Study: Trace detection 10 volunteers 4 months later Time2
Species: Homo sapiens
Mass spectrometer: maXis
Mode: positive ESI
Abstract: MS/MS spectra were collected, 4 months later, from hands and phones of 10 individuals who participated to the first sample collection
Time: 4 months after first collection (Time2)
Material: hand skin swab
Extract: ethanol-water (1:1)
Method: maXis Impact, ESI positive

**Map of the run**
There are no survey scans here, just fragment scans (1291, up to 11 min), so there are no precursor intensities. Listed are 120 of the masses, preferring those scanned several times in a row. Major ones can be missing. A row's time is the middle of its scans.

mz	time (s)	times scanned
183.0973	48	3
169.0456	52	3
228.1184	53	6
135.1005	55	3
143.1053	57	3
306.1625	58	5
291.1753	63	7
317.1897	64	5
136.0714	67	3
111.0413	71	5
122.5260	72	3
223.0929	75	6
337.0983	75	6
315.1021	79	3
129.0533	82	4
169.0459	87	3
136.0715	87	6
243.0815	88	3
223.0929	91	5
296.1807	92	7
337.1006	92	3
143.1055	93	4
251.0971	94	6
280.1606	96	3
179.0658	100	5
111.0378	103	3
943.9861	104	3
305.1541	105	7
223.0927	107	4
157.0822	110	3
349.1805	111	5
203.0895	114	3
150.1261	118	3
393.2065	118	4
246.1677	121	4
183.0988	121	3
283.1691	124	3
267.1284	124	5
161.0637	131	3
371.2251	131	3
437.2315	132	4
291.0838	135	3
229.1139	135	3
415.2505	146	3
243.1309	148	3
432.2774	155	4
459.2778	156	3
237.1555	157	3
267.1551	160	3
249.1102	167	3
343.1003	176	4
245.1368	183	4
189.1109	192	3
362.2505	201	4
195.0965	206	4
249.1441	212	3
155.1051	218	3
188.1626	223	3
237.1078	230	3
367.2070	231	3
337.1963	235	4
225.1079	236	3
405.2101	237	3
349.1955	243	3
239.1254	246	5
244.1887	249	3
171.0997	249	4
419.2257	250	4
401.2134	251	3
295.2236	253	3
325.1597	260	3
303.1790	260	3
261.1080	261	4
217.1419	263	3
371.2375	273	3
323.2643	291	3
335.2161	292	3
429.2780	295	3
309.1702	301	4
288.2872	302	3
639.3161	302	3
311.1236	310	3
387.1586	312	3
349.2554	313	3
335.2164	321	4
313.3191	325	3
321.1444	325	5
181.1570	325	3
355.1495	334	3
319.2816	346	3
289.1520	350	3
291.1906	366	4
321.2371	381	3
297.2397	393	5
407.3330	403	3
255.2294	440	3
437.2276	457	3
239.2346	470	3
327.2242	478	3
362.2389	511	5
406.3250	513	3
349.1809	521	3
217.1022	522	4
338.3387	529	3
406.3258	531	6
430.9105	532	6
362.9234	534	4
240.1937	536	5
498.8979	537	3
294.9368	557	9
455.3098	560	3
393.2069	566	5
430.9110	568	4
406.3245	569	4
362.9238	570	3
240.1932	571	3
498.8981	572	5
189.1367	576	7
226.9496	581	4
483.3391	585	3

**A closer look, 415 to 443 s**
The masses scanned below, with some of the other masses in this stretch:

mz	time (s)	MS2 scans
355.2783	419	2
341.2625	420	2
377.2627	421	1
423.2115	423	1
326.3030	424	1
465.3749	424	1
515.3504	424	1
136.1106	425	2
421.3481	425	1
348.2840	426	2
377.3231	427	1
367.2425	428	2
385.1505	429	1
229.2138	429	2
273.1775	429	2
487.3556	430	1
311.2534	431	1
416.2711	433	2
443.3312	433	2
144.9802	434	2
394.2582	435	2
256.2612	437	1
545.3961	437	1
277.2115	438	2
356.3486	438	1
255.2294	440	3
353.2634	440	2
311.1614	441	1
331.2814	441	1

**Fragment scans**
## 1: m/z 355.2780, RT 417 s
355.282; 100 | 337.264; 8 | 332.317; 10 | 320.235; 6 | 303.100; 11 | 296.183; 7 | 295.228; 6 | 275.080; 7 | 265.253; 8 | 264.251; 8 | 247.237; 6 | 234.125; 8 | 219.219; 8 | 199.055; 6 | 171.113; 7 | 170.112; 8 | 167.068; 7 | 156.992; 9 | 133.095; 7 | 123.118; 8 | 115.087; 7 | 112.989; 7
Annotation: Ion formula probably C19H40NaO4+. Another ion of the same compound would help confirm this.

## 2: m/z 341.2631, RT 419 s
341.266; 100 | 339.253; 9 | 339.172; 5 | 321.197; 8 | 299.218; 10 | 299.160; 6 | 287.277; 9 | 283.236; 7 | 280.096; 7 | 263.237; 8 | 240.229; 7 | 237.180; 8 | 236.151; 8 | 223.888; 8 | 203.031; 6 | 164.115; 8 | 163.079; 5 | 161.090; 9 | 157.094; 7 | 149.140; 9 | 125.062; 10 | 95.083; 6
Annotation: Ion formula probably C18H38NaO4+. Another ion of the same compound would help confirm this.

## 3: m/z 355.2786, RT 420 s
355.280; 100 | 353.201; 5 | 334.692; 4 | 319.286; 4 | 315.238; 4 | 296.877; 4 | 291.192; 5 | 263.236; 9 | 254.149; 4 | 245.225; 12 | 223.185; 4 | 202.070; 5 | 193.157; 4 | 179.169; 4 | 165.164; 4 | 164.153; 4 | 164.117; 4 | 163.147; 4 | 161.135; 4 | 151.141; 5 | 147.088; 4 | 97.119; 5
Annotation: Ion formula probably C21H39O4+. This scan alone may not settle the call.

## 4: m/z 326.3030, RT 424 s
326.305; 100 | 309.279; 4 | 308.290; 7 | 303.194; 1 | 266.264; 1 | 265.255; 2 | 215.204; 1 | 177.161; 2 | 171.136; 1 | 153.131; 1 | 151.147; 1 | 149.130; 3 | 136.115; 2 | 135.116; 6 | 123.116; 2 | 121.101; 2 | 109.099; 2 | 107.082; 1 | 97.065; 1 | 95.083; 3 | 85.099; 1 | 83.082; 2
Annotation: Composition C20H40NO2+; not identified further.

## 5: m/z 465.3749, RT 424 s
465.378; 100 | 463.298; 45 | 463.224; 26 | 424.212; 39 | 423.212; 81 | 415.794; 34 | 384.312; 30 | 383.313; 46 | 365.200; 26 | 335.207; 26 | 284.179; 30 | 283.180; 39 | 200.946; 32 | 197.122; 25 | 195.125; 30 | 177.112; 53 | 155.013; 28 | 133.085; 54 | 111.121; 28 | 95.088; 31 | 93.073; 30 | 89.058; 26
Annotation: Composition C25H53O7+; not identified further. This scan alone may not settle the call. Some main peaks are unassigned, so the spectrum may be mixed.

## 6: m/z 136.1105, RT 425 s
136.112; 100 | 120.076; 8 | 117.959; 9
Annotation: Ion formula probably C9H14N+. This scan alone may not settle the call.

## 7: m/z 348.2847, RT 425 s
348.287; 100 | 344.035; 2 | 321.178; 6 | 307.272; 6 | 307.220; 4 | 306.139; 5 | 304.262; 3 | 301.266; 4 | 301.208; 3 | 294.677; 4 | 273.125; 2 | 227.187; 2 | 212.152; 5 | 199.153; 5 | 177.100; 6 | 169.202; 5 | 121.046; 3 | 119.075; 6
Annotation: Ion formula probably C22H38NO2+. This scan alone may not settle the call.

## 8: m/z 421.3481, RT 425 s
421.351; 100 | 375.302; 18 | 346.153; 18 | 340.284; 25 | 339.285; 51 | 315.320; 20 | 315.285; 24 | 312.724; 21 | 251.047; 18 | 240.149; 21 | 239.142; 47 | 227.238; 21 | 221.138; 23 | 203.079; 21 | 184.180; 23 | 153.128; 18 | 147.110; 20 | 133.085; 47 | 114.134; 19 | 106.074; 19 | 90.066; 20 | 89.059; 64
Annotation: Ion formula probably C23H49O6+. This scan alone may not settle the call. Some main peaks are unassigned, so the spectrum may be mixed.

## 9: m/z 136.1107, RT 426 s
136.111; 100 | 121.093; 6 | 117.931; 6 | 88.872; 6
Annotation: Ion formula probably C9H14N+. This scan alone may not settle the call.

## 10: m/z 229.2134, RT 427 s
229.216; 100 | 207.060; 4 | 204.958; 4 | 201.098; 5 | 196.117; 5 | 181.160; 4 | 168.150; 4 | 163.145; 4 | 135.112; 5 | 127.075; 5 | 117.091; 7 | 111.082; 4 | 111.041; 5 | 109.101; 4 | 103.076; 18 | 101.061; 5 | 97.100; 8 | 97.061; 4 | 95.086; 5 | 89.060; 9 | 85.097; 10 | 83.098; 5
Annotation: Ion formula probably C14H29O2+. This scan alone may not settle the call.

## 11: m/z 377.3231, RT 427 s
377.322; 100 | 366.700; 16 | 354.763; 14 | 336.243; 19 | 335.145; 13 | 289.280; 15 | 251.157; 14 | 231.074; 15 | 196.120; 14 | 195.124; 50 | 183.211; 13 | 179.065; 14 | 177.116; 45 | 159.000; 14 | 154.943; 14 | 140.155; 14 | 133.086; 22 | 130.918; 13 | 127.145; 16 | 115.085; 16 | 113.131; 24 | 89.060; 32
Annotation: Ion formula probably C21H45O5+. This scan alone may not settle the call. Some main peaks are unassigned, so the spectrum may be mixed.

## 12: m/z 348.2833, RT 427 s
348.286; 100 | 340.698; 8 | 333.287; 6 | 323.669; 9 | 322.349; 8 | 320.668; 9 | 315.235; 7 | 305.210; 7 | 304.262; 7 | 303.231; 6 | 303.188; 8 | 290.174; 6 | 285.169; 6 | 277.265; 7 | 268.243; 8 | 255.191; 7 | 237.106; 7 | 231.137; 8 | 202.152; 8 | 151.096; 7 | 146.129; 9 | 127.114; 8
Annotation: Ion formula probably C20H39NNaO2+. Another ion of the same compound would help confirm this.

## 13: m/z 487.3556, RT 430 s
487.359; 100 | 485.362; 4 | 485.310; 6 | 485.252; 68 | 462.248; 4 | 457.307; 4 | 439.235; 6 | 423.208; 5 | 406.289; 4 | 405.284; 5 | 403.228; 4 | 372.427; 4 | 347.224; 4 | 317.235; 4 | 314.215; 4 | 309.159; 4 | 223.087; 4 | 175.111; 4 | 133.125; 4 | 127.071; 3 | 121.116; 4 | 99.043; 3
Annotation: Ion formula probably C25H52NaO7+. Another ion of the same compound would help confirm this.

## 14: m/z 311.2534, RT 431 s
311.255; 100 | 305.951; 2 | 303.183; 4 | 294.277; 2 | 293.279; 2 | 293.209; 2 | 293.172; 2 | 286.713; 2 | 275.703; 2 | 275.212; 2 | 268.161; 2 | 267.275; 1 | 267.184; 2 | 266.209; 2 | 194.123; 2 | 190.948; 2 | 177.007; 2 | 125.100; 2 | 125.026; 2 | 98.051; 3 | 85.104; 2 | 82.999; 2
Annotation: Ion formula probably C17H36NaO3+. Another ion of the same compound would help confirm this.

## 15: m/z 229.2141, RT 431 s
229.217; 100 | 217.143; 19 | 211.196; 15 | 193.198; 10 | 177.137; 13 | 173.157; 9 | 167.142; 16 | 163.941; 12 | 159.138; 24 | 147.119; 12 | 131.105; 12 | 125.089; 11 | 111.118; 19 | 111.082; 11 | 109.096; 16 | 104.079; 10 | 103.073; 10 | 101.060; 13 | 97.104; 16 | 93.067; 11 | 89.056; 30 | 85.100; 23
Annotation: Ion formula probably C14H29O2+. This scan alone may not settle the call.

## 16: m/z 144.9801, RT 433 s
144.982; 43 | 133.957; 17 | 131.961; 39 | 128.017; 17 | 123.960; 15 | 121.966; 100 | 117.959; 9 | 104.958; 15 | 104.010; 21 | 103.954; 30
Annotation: Likely inorganic or metal-containing ion.

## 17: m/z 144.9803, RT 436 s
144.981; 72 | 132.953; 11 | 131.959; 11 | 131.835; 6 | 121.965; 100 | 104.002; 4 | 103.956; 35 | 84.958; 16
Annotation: Likely inorganic or metal-containing ion.

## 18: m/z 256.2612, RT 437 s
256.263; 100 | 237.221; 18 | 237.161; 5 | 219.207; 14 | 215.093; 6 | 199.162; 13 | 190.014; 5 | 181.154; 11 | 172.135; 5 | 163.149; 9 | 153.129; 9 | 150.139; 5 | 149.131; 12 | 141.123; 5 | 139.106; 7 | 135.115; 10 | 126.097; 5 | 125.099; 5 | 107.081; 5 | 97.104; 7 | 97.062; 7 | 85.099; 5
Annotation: Ion formula probably C16H34NO+. This scan alone may not settle the call.

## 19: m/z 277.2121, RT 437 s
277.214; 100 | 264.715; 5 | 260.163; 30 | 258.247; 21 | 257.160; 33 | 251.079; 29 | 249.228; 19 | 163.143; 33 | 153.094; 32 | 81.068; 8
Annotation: Composition C16H30NaO2+; not identified further. Another ion of the same compound would help confirm this. Some main peaks are unassigned, so the spectrum may be mixed.

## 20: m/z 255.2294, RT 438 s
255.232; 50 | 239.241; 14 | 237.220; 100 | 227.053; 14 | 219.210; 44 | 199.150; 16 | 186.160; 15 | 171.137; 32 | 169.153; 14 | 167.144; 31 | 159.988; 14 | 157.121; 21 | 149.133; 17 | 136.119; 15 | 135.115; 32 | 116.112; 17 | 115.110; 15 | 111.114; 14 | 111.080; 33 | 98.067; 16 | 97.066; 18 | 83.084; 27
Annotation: Ion formula probably C16H31O2+.
Assigned peaks: 83.084 = C6H11+; 97.066 = C6H9O+; 111.080 = C7H11O+; 115.110 = C7H15O+; 135.115 = C10H15+; 157.121 = C9H17O2+; 167.144 = C11H19O+; 171.137 = C10H19O2+; 219.210 = C16H27+; 237.220 = C16H29O+; 255.232 = precursor

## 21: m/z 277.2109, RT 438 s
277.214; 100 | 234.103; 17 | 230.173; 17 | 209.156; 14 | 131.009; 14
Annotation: Composition C16H30NaO2+; not identified further. Another ion of the same compound would help confirm this.

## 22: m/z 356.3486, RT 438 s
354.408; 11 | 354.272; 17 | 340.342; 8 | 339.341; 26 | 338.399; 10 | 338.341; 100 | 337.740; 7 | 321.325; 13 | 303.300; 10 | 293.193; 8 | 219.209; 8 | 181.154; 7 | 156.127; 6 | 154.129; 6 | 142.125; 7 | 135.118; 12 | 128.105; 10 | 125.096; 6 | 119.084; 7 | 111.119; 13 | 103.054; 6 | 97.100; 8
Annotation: Ion formula probably C22H46NO2+.
Assigned peaks: 97.100 = C7H13+; 119.084 = C9H11+; 125.096 = C8H13O+; 128.105 = C7H14NO+; 135.118 = C10H15+; 338.341 = C22H44NO+

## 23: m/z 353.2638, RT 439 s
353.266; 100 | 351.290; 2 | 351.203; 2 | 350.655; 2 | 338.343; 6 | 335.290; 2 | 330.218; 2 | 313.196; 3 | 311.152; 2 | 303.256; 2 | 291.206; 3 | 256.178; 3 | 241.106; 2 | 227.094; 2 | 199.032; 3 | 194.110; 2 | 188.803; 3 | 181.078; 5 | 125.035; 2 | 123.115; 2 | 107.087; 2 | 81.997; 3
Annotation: Composition C19H38NaO4+; not identified further. Another ion of the same compound would help confirm this.

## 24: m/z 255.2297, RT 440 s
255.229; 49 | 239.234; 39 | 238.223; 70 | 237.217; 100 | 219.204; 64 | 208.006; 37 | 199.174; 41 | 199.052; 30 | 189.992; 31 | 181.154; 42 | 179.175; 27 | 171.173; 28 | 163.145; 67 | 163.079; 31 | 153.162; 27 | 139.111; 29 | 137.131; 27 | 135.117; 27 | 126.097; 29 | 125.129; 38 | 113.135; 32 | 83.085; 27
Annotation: Ion formula probably C16H31O2+. Some main peaks are unassigned, so the spectrum may be mixed.

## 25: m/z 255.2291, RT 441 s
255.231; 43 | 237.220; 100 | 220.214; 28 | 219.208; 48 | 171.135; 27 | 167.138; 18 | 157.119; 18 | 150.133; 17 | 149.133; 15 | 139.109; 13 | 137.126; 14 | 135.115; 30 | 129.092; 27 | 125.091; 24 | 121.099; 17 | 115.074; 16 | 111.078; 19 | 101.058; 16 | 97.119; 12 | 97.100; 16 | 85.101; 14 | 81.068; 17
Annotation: Ion formula probably C16H31O2+. This scan alone may not settle the call.

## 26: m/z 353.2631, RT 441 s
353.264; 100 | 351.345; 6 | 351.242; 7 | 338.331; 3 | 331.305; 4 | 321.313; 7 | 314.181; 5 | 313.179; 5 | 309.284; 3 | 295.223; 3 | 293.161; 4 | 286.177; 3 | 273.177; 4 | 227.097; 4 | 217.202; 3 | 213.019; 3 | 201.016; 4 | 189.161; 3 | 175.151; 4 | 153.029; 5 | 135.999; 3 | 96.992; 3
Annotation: Composition C19H38NaO4+; not identified further. Another ion of the same compound would help confirm this.

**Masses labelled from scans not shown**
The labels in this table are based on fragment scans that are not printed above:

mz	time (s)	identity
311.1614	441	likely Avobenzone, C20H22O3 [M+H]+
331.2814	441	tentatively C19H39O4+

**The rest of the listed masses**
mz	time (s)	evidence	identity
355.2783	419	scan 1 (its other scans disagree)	tentatively C19H40NaO4+
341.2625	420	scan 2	tentatively C18H38NaO4+
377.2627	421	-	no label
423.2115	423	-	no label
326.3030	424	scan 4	probably C20H40NO2+
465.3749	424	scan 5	probably C25H53O7+ (the spectrum may be mixed)
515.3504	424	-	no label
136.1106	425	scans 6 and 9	tentatively C9H14N+
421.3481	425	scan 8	tentatively C23H49O6+ (the spectrum may be mixed)
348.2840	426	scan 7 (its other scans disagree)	tentatively C22H38NO2+
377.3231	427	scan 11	tentatively C21H45O5+ (the spectrum may be mixed)
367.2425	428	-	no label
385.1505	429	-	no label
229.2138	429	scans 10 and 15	tentatively C14H29O2+
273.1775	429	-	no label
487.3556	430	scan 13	tentatively C25H52NaO7+
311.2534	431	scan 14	tentatively C17H36NaO3+
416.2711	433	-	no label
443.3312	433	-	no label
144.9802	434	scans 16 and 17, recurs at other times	probably an inorganic or metal-containing ion (perhaps background, or a peak's tail)
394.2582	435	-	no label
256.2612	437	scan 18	tentatively C16H34NO+
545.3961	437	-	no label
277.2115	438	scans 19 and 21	probably C16H30NaO2+ (the spectrum may be mixed)
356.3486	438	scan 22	tentatively C22H46NO2+
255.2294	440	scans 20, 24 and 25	tentatively C16H31O2+
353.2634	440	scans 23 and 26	probably C19H38NaO4+